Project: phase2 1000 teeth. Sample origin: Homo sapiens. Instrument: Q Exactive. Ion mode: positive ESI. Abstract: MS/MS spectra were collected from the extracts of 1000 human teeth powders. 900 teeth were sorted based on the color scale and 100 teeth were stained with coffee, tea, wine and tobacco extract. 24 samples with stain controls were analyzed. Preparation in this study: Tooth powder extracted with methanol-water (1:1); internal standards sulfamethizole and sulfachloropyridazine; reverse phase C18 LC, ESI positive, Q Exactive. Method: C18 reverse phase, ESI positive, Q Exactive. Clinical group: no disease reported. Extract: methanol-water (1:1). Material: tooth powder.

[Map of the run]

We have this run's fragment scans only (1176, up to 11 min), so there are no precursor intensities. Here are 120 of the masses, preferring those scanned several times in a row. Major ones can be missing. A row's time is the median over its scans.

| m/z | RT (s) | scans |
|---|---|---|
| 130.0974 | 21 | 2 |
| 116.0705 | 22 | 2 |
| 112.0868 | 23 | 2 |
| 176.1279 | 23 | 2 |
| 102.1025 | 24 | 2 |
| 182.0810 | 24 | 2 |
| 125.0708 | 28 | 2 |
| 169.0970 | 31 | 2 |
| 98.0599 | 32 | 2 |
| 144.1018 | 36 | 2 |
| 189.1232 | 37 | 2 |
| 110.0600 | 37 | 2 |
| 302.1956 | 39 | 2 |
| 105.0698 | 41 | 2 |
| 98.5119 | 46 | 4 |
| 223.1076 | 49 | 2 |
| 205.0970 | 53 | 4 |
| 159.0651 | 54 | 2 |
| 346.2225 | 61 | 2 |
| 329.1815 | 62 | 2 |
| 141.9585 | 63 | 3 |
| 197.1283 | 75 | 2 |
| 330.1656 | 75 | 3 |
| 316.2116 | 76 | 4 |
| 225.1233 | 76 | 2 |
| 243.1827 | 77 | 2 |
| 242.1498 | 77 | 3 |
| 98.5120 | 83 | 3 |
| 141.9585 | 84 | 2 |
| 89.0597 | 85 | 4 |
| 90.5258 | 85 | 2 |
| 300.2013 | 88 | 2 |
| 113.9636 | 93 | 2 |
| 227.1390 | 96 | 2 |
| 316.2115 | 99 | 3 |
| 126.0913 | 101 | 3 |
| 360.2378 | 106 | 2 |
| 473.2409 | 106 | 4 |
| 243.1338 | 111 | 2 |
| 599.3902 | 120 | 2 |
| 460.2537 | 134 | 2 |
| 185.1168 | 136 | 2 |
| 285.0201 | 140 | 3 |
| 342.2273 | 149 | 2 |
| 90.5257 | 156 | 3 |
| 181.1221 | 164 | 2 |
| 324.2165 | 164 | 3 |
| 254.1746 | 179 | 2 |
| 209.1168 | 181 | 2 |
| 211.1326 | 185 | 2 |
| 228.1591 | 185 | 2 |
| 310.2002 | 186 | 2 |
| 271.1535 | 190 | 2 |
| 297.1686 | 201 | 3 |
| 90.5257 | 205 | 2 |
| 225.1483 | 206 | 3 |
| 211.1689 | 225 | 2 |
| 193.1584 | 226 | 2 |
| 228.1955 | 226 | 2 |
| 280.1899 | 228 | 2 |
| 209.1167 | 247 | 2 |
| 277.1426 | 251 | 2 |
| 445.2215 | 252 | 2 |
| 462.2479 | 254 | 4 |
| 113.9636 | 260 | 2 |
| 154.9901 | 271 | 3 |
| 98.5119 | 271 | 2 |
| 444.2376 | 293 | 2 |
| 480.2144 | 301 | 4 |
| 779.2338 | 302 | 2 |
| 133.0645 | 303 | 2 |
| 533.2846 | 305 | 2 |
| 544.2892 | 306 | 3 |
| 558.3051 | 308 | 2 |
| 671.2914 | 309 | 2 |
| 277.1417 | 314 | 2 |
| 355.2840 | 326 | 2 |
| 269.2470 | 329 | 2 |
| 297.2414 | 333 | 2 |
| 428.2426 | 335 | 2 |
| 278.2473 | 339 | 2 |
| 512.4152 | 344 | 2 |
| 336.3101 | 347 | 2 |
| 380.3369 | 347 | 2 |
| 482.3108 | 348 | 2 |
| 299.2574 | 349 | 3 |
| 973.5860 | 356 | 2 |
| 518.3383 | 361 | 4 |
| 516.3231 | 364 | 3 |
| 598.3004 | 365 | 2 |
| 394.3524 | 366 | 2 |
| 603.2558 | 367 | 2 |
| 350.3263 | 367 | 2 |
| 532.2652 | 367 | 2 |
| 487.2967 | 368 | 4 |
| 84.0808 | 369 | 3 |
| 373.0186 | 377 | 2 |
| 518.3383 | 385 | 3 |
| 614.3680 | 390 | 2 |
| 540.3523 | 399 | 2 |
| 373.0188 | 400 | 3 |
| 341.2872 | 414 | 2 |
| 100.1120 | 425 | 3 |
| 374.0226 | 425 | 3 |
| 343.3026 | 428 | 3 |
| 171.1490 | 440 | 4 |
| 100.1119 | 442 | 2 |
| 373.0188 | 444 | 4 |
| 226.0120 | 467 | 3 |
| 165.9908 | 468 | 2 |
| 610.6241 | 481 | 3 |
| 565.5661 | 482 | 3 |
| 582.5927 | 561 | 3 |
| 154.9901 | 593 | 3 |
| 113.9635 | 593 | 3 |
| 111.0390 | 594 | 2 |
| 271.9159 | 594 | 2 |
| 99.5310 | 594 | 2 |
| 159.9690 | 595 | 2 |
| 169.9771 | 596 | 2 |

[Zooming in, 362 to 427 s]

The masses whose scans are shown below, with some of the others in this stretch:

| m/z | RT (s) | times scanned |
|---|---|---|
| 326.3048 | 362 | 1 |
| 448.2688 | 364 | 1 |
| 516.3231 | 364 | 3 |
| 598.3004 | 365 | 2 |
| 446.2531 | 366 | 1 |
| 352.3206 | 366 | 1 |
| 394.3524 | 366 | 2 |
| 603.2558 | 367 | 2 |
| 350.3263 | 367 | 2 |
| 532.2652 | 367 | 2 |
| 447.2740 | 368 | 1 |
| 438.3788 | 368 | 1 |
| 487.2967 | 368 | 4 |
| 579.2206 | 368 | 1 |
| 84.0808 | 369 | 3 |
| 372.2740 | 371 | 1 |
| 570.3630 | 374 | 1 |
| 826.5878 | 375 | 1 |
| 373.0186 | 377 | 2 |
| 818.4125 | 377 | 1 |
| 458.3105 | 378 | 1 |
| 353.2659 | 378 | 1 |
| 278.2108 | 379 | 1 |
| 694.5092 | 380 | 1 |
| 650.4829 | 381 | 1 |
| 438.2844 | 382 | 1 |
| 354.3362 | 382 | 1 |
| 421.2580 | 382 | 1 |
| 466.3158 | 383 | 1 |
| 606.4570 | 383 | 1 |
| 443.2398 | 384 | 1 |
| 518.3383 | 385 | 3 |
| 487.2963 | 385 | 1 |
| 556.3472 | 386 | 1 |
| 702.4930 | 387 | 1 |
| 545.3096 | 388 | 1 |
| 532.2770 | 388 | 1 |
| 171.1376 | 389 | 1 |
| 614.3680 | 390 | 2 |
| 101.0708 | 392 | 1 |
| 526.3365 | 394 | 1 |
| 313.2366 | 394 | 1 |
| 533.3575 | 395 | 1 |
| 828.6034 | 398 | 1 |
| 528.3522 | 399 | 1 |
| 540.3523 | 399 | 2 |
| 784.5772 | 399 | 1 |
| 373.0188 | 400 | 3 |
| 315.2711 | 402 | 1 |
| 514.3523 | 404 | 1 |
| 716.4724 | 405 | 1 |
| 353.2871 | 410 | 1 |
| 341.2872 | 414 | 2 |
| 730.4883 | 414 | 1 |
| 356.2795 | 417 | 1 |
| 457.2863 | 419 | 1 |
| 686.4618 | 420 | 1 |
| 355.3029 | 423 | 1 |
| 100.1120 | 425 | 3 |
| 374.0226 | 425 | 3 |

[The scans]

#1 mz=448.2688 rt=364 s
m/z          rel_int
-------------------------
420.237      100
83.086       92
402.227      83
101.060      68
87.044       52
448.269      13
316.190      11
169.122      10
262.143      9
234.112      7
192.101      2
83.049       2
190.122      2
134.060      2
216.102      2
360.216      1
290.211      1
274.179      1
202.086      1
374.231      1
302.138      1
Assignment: C25H38NO6+; most likely C25H37NO6 as [M+H]+. No structure assigned. Confidence 0.75.
Annotated peaks:
- 83.086: C6H11+
- 87.044: C4H7O2+
- 101.060: C5H9O2+
- 169.122: C10H17O2+
- 234.112: C13H16NO3+
- 262.143: C15H20NO3+
- 316.190: C19H26NO3+
- 402.227: C23H32NO5+ (C2H6O lost)
- 420.237: C23H34NO6+ (C2H4 lost)
- 448.269: C25H38NO6+ precursor

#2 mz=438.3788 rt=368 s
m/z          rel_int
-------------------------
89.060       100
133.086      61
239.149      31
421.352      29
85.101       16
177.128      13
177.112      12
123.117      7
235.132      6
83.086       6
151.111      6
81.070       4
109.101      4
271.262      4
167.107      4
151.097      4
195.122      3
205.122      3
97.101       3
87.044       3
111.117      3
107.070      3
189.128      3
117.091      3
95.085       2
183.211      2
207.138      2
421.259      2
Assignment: C23H52NO6+; most likely C23H48O6 as [M+NH4]+. No structure assigned. Confidence 0.96. Likely class: Organooxygen compounds.
Annotated peaks:
- 81.070: C6H9+
- 83.086: C6H11+
- 85.101: C6H13+
- 109.101: C8H13+
- 123.117: C9H15+
- 151.111: C10H15O+
- 177.128: C12H17O+
- 239.149: C10H23O6+
- 421.352: C23H49O6+ (NH3 lost)

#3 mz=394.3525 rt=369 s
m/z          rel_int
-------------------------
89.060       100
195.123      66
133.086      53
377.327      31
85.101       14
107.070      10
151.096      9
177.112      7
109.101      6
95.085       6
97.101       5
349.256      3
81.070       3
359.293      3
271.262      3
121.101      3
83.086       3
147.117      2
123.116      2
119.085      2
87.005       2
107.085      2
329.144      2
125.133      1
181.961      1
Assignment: C21H48NO5+; most likely C21H44O5 as [M+NH4]+. No structure assigned. Confidence 0.94. Likely class: Organooxygen compounds.
Structure candidates for C21H44O5 [M+NH4]+, most likely first:
- 2-[2-[2-(2-tridecoxyethoxy)ethoxy]ethoxy]ethanol, CCCCCCCCCCCCCOCCOCCOCCOCCO 0.13
- 2-[2-[2-(2-tridecan-7-yloxyethoxy)ethoxy]ethoxy]ethanol, CCCCCCC(CCCCCC)OCCOCCOCCOCCO 0.06
- CCCCCCCCCCCC(C)OCCOCCOCCOCCO (in silico) 0.04
- something else 0.77
Annotated peaks:
- 85.101: C6H13+
- 95.085: C7H11+
- 97.101: C7H13+
- 107.070: C4H11O3+
- 109.101: C8H13+
- 151.096: C6H15O4+
- 195.123: C8H19O5+
- 377.327: C21H45O5+ (NH3 lost)

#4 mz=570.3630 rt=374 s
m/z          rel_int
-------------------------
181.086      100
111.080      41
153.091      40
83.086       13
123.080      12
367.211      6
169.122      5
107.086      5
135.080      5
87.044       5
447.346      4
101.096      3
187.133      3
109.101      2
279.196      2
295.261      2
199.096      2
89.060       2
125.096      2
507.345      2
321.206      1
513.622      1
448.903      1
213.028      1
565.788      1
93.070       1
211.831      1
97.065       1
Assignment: Tentative formulas, best first: C30H52NO9+, score 0.79. Under C30H52NO9+: assigned product ions: 367.211 C20H31O6+, 181.086 C10H13O3+, 169.122 C10H17O2+, 153.091 C9H13O2+, 135.080 C9H11O+, 123.080 C8H11O+, 111.080 C7H11O+, 107.086 C8H11+, 87.044 C4H7O2+, 83.086 C6H11+.

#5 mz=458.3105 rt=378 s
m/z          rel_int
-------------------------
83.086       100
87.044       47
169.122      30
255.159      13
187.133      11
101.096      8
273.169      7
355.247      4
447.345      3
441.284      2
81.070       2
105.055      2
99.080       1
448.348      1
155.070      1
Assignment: C24H44NO7+; most likely C24H40O7 as [M+NH4]+. No structure assigned. Confidence 0.75.
Annotated peaks:
- 83.086: C6H11+
- 87.044: C4H7O2+
- 101.096: C6H13O+
- 169.122: C10H17O2+
- 187.133: C10H19O3+
- 255.159: C14H23O4+
- 273.169: C14H25O5+

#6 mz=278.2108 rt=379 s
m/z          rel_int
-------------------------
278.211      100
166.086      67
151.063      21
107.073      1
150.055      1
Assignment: 2-Ethylhexyl 4-(dimethylamino)benzoate, CCCCC(CC)COC(=O)c1ccc(N(C)C)cc1; C17H27NO2, [M+H]+. No standard was run. Confidence 0.93. Likely class: Benzene and substituted derivatives.
Structure candidates for C17H27NO2 [M+H]+, most likely first:
- 2-Ethylhexyl 4-(dimethylamino)benzoate, CCCCC(CC)COC(=O)c1ccc(N(C)C)cc1 0.93
- something else 0.07
Annotated peaks:
- 151.063: C8H9NO2+•
- 166.086: C9H12NO2+ (*OC(=O)c1ccc(N(C)C)cc1)
- 278.211: C17H28NO2+ precursor

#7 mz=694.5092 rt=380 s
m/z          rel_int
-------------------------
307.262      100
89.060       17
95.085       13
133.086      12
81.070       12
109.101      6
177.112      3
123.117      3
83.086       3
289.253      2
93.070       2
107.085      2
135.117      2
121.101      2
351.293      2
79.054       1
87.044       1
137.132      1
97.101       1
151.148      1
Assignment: C36H72NO11+; most likely C36H68O11 as [M+NH4]+. No structure assigned. Confidence 0.93. Likely class: Fatty Acyls.
Structure candidates for C36H68O11 [M+NH4]+, most likely first:
- CCCCCC=CCC=CCCCCCCCC(=O)OCCOCCOCCOCCOCCOCCOCCOCCOCCO (in silico) 0.22
- something else 0.78
Annotated peaks:
- 81.070: C6H9+
- 89.060: C4H9O2+
- 95.085: C7H11+
- 109.101: C8H13+
- 133.086: C6H13O3+
- 307.262: C20H35O2+

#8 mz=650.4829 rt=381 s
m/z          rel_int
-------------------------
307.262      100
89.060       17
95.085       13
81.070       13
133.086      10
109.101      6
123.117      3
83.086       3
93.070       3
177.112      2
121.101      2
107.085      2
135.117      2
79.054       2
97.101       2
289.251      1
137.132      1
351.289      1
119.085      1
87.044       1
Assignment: C34H68NO10+; most likely C34H64O10 as [M+NH4]+. No structure assigned. Confidence 0.94. Likely class: Fatty Acyls.
Structure candidates for C34H64O10 [M+NH4]+, most likely first:
- CCCCCC=CCC=CCCCCCCCC(=O)OCCOCCOCCOCCOCCOCCOCCOCCO (in silico) 0.19
- something else 0.81
Annotated peaks:
- 81.070: C6H9+
- 95.085: C7H11+
- 109.101: C8H13+
- 307.262: C20H35O2+

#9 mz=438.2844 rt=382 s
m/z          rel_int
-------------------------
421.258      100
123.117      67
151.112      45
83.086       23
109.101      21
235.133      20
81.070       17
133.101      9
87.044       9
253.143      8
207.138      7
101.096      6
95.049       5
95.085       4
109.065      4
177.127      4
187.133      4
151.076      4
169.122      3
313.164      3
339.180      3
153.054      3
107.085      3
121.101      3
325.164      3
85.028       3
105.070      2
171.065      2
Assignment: C24H40NO6+; most likely C24H36O6 as [M+NH4]+. No structure assigned. Confidence 0.99.
Annotated peaks:
- 81.070: C6H9+
- 83.086: C6H11+
- 87.044: C4H7O2+
- 95.049: C6H7O+
- 95.085: C7H11+
- 101.096: C6H13O+
- 109.101: C8H13+
- 123.117: C9H15+
- 133.101: C10H13+
- 151.112: C10H15O+
- 207.138: C13H19O2+
- 235.133: C14H19O3+
- 253.143: C14H21O4+
- 421.258: C24H37O6+ (NH3 lost)

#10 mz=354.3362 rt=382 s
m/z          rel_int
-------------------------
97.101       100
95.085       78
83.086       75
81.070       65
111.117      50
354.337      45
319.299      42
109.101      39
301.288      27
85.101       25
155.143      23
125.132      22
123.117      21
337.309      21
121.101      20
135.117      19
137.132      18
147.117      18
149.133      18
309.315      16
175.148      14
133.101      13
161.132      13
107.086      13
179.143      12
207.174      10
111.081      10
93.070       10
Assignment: Ion formula C22H44NO2+; adduct and structure open. Confidence 0.96.
Annotated peaks:
- 81.070: C6H9+
- 83.086: C6H11+
- 85.101: C6H13+
- 93.070: C7H9+
- 95.085: C7H11+
- 97.101: C7H13+
- 107.086: C8H11+
- 109.101: C8H13+
- 111.081: C7H11O+
- 111.117: C8H15+
- 121.101: C9H13+
- 123.117: C9H15+
- 125.132: C9H17+
- 133.101: C10H13+
- 135.117: C10H15+
- 137.132: C10H17+
- 147.117: C11H15+
- 149.133: C11H17+
- 155.143: C10H19O+
- 161.132: C12H17+
- 175.148: C13H19+
- 179.143: C12H19O+
- 301.288: C22H37+ (2 H2O + NH3 lost)
- 309.315: C21H41O+ (CH3NO lost)
- 319.299: C22H39O+ (H2O + NH3 lost)
- 337.309: C22H41O2+ (NH3 lost)
- 354.337: C22H44NO2+ precursor

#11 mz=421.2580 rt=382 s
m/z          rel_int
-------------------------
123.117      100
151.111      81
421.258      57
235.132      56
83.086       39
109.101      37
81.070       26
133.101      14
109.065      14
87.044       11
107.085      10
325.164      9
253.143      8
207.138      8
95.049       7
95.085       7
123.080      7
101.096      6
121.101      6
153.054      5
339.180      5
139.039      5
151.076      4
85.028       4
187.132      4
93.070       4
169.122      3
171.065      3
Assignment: Elutes with scan 9, and the two masses fit one molecule, C24H36O6, as [M+NH4]+ there and [M+H]+ here. So this ion is probably C24H37O6+.
Annotated peaks:
- 81.070: C6H9+
- 83.086: C6H11+
- 85.028: C4H5O2+
- 87.044: C4H7O2+
- 95.049: C6H7O+
- 95.085: C7H11+
- 101.096: C6H13O+
- 107.085: C8H11+
- 109.065: C7H9O+
- 109.101: C8H13+
- 121.101: C9H13+
- 123.080: C8H11O+
- 123.117: C9H15+
- 133.101: C10H13+
- 139.039: C7H7O3+
- 151.076: C9H11O2+
- 151.111: C10H15O+
- 153.054: C8H9O3+
- 207.138: C13H19O2+
- 235.132: C14H19O3+
- 253.143: C14H21O4+
- 325.164: C17H25O6+ (C7H12 lost)
- 339.180: C18H27O6+ (C6H10 lost)
- 421.258: C24H37O6+ precursor

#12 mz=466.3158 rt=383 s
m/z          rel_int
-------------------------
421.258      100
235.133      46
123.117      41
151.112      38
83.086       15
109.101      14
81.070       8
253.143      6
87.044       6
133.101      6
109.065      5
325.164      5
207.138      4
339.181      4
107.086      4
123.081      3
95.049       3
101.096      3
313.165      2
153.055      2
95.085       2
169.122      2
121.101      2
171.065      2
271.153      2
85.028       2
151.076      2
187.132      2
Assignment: Ion formula probably C26H44NO6+. Confidence 0.83.
Annotated peaks:
- 81.070: C6H9+
- 83.086: C6H11+
- 87.044: C4H7O2+
- 109.065: C7H9O+
- 109.101: C8H13+
- 123.117: C9H15+
- 133.101: C10H13+
- 151.112: C10H15O+
- 207.138: C13H19O2+
- 235.133: C14H19O3+
- 253.143: C14H21O4+
- 325.164: C17H25O6+
- 339.181: C18H27O6+
- 421.258: C24H37O6+ (C2H7N lost)

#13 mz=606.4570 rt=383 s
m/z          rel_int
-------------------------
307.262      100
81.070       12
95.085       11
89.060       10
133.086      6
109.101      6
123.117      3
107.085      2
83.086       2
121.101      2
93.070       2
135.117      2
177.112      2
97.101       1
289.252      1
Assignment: C32H64NO9+; most likely C32H60O9 as [M+NH4]+. No structure assigned. Confidence 0.90. Likely class: Fatty Acyls.
Structure candidates for C32H60O9 [M+NH4]+, most likely first:
- CCCCCC=CCC=CCCCCCCCC(=O)OCCOCCOCCOCCOCCOCCOCCO (in silico) 0.18
- something else 0.82
Annotated peaks:
- 81.070: C6H9+
- 95.085: C7H11+
- 109.101: C8H13+
- 307.262: C20H35O2+

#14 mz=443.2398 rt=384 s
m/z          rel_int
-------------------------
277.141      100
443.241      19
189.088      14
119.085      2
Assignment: Elutes with scan 9, and the two masses fit one molecule, C24H36O6, as [M+NH4]+ there and [M+Na]+ here. So this ion is probably C24H36NaO6+.
Annotated peaks:
- 189.088: C10H14NaO2+
- 277.141: C14H22NaO4+
- 443.241: C24H36NaO6+ precursor

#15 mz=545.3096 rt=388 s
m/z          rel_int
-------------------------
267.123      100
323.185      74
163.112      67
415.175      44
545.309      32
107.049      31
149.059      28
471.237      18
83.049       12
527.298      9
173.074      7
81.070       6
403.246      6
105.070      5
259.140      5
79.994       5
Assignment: Ion formula C31H45O8+; adduct and structure open. Confidence 1.00. Likely class: Benzene and substituted derivatives.
Annotated peaks:
- 81.070: C6H9+
- 83.049: C5H7O+
- 105.070: C8H9+
- 107.049: C7H7O+
- 149.059: C9H9O2+
- 163.112: C11H15O+
- 267.123: C14H19O5+
- 323.185: C18H27O5+
- 415.175: C23H27O7+
- 471.237: C27H35O7+ (C4H10O lost)
- 527.298: C31H43O7+ (H2O lost)
- 545.309: C31H45O8+ precursor

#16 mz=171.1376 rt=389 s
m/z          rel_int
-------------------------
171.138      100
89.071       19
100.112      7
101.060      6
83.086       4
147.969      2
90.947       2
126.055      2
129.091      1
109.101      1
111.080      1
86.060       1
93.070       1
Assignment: C10H19O2+; most likely C10H18O2 as [M+H]+. No structure assigned.

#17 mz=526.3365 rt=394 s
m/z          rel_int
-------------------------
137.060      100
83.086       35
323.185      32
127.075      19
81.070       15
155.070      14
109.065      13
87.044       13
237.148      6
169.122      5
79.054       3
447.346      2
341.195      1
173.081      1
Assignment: C28H48NO8+; most likely C28H44O8 as [M+NH4]+. No structure assigned. Confidence 0.98.
Annotated peaks:
- 81.070: C6H9+
- 83.086: C6H11+
- 87.044: C4H7O2+
- 109.065: C7H9O+
- 127.075: C7H11O2+
- 137.060: C8H9O2+
- 155.070: C8H11O3+
- 169.122: C10H17O2+
- 237.148: C14H21O3+
- 323.185: C18H27O5+

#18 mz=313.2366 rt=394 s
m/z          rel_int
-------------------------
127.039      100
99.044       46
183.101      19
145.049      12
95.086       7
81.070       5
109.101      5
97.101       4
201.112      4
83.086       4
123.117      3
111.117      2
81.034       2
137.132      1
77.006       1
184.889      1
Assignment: C18H33O4+; most likely C18H32O4 as [M+H]+. No structure assigned. Confidence 0.93. Likely class: Fatty Acyls.
Annotated peaks:
- 81.070: C6H9+
- 95.086: C7H11+
- 97.101: C7H13+
- 99.044: C5H7O2+
- 109.101: C8H13+
- 127.039: C6H7O3+
- 145.049: C6H9O4+
- 183.101: C10H15O3+

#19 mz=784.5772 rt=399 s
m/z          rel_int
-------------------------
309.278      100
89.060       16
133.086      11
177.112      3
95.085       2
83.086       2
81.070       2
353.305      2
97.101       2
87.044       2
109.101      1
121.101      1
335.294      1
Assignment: C40H82NO13+; most likely C40H78O13 as [M+NH4]+. No structure assigned. Confidence 0.98.
Structure candidates for C40H78O13 [M+NH4]+, most likely first:
- CCCCCCCCC=CCCCCCCCC(=O)OCCOCCOCCOCCOCCOCCOCCOCCOCCOCCOCCO (in silico) 0.20
- something else 0.80
Annotated peaks:
- 89.060: C4H9O2+
- 133.086: C6H13O3+
- 309.278: C20H37O2+

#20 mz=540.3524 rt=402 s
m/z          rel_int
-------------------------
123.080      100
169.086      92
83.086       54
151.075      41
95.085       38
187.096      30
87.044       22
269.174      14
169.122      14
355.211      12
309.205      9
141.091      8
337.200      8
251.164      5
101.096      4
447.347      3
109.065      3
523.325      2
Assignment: Ion formula C29H50NO8+; adduct and structure open. Confidence 0.98. Likely class: Carboxylic acids and derivatives.
Annotated peaks:
- 83.086: C6H11+
- 87.044: C4H7O2+
- 95.085: C7H11+
- 123.080: C8H11O+
- 141.091: C8H13O2+
- 151.075: C9H11O2+
- 169.086: C9H13O3+
- 169.122: C10H17O2+
- 187.096: C9H15O4+
- 251.164: C15H23O3+
- 269.174: C15H25O4+
- 309.205: C18H29O4+
- 337.200: C19H29O5+
- 355.211: C19H31O6+

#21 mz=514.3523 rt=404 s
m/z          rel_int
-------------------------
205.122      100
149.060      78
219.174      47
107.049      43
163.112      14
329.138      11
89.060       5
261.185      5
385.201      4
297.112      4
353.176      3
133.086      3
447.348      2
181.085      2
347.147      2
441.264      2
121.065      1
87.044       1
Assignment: Ion formula C31H48NO5+; adduct and structure open. Confidence 0.95.
Annotated peaks:
- 107.049: C7H7O+
- 149.060: C9H9O2+
- 163.112: C11H15O+
- 205.122: C13H17O2+
- 219.174: C15H23O+
- 261.185: C17H25O2+
- 329.138: C19H21O5+

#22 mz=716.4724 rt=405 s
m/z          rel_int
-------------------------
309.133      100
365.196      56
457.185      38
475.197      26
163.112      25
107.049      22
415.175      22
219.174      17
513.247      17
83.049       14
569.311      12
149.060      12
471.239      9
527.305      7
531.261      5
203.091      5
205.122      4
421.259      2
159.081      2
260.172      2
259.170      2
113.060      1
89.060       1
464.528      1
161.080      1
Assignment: C41H66NO9+; most likely C41H62O9 as [M+NH4]+. No structure assigned. Confidence 0.91.
Structure candidates for C41H62O9 [M+NH4]+, most likely first:
- CC(=O)OCC(CO)(COC(=O)CCc1cc(C(C)(C)C)c(O)c(C(C)(C)C)c1)COC(=O)CCc1cc(C(C)(C)C)c(O)c(C(C)(C)C)c1 (in silico) 0.18
- something else 0.82
Annotated peaks:
- 83.049: C5H7O+
- 107.049: C7H7O+
- 149.060: C9H9O2+
- 163.112: C11H15O+
- 203.091: C9H15O5+
- 205.122: C13H17O2+
- 219.174: C15H23O+
- 309.133: C16H21O6+
- 365.196: C20H29O6+
- 415.175: C23H27O7+
- 471.239: C27H35O7+
- 475.197: C25H31O9+
- 531.261: C29H39O9+

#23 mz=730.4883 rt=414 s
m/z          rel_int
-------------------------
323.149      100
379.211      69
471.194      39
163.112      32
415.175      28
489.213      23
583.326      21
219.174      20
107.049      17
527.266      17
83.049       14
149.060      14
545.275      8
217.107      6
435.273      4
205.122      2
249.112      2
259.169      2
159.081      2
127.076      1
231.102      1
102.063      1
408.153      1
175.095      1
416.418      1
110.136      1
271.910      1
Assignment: C42H68NO9+; most likely C42H64O9 as [M+NH4]+. No structure assigned. Confidence 0.91. Likely class: Benzene and substituted derivatives.
Structure candidates for C42H64O9 [M+NH4]+, most likely first:
- CCC(=O)OCC(CO)(COC(=O)CCc1cc(C(C)(C)C)c(O)c(C(C)(C)C)c1)COC(=O)CCc1cc(C(C)(C)C)c(O)c(C(C)(C)C)c1 (in silico) 0.12
- CC(C)(C)c1cc(CCC(=O)OCC(CO)(COCC2CO2)COC(=O)CCc2cc(C(C)(C)C)c(O)c(C(C)(C)C)c2)cc(C(C)(C)C)c1O (in silico) 0.08
- something else 0.80
Annotated peaks:
- 83.049: C5H7O+
- 107.049: C7H7O+
- 149.060: C9H9O2+
- 163.112: C11H15O+
- 217.107: C10H17O5+
- 219.174: C15H23O+
- 323.149: C17H23O6+
- 379.211: C21H31O6+
- 415.175: C23H27O7+
- 435.273: C25H39O6+
- 489.213: C26H33O9+
- 545.275: C30H41O9+

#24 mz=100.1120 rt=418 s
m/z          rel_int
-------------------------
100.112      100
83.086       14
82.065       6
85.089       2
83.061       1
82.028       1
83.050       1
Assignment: Ion formula C6H14N+; adduct and structure open. Confidence 1.00.
Annotated peaks:
- 83.086: C6H11+ (NH3 lost)
- 100.112: C6H14N+ precursor

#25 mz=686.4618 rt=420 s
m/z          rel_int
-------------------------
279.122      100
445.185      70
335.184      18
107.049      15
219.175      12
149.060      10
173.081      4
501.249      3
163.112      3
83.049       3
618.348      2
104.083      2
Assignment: C40H64NO8+; most likely C40H60O8 as [M+NH4]+. No structure assigned. Confidence 0.96. Likely class: Benzene and substituted derivatives.
Structure candidates for C40H60O8 [M+NH4]+, most likely first:
- CC(C)(C)c1cc(CCC(=O)OCC2(COC(=O)CCc3cc(C(C)(C)C)c(O)c(C(C)(C)C)c3)COCOC2)cc(C(C)(C)C)c1O (in silico) 0.19
- CC(COC=O)(COC(=O)CCc1cc(C(C)(C)C)c(O)c(C(C)(C)C)c1)COC(=O)CCc1cc(C(C)(C)C)c(O)c(C(C)(C)C)c1 0.05
- something else 0.76
Annotated peaks:
- 107.049: C7H7O+
- 149.060: C9H9O2+
- 173.081: C8H13O4+
- 219.175: C15H23O+
- 279.122: C15H19O5+
- 445.185: C24H29O8+

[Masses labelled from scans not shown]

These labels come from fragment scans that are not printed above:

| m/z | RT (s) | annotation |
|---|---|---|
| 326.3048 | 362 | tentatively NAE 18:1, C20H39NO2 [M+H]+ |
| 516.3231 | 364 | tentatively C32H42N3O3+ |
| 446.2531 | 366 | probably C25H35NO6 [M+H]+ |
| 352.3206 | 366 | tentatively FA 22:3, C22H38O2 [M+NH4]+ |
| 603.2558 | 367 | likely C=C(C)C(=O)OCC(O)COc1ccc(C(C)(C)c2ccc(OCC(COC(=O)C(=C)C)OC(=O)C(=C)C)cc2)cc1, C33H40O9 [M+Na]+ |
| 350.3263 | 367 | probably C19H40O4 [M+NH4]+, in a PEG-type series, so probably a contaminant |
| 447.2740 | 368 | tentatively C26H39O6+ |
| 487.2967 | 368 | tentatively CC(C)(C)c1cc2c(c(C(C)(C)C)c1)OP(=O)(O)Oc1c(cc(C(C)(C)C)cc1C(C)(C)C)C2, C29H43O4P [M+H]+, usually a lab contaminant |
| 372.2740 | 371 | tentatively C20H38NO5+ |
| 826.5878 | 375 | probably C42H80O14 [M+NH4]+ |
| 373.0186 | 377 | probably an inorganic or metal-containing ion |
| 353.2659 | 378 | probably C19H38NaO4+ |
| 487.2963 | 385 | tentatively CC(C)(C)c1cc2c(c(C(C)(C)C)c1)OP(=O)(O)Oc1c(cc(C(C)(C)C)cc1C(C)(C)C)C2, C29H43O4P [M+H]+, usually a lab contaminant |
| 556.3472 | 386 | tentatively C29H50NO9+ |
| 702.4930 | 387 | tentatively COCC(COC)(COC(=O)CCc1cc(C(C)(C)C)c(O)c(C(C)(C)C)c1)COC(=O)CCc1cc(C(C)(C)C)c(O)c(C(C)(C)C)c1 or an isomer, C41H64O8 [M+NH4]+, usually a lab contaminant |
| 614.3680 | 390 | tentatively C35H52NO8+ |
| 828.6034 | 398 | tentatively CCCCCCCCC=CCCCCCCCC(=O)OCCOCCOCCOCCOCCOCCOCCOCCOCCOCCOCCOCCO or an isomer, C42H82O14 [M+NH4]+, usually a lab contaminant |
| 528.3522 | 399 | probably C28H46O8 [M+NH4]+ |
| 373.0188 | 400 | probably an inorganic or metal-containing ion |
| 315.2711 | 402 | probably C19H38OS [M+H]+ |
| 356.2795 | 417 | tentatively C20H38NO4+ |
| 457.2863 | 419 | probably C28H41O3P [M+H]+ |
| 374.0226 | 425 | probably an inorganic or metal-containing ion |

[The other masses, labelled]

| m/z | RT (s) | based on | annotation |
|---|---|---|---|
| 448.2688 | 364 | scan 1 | probably C25H37NO6 [M+H]+ |
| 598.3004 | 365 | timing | probably [M+NH4]+ of the molecule that gives 603.2558 (C33H40O9) |
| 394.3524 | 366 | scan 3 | probably C21H44O5 [M+NH4]+, in a PEG-type series, so probably a contaminant |
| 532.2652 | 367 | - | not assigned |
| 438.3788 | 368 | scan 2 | probably C23H48O6 [M+NH4]+, in a PEG-type series, so probably a contaminant |
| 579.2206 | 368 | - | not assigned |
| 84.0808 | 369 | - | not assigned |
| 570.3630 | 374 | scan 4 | not assigned |
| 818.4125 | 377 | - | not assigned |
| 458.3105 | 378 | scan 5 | probably C24H40O7 [M+NH4]+ |
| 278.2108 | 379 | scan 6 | 2-Ethylhexyl 4-(dimethylamino)benzoate, C17H27NO2 [M+H]+ |
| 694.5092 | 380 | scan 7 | probably C36H68O11 [M+NH4]+ |
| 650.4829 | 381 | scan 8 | probably C34H64O10 [M+NH4]+ |
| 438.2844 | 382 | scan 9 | probably C24H36O6 [M+NH4]+ |
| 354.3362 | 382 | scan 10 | C22H44NO2+ |
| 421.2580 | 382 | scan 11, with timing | probably [M+H]+ of the molecule that gives 438.2844 (C24H36O6) |
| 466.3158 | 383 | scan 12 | tentatively C26H44NO6+ |
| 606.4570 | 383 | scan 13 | probably C32H60O9 [M+NH4]+ |
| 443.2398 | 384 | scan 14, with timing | probably [M+Na]+ of the molecule that gives 438.2844 (C24H36O6) |
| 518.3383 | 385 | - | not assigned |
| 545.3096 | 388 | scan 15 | C31H45O8+ |
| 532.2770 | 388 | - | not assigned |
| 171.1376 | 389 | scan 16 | probably C10H18O2 [M+H]+ |
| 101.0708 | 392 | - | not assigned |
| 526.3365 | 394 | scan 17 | probably C28H44O8 [M+NH4]+ |
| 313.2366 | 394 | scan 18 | probably C18H32O4 [M+H]+ |
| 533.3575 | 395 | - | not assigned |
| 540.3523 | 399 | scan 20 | C29H50NO8+ |
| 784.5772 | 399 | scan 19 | probably C40H78O13 [M+NH4]+ |
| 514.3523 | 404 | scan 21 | C31H48NO5+ |
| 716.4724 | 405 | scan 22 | probably C41H62O9 [M+NH4]+ |
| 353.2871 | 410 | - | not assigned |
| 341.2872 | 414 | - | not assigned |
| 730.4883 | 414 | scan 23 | probably C42H64O9 [M+NH4]+ |
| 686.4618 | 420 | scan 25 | probably C40H60O8 [M+NH4]+ |
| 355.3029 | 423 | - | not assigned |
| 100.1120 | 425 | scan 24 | C6H14N+ |

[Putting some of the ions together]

- At 367 s, 2 masses probably come from one molecule, likely C=C(C)C(=O)OCC(O)COc1ccc(C(C)(C)c2ccc(OCC(COC(=O)C(=C)C)OC(=O)C(=C)C)cc2)cc1 (C33H40O9): 603.2558 [M+Na]+ and 598.3004 [M+NH4]+.
- At 382 s, 3 masses probably come from one molecule, C24H36O6: 438.2844 [M+NH4]+, 421.2580 [M+H]+ and 443.2398 [M+Na]+.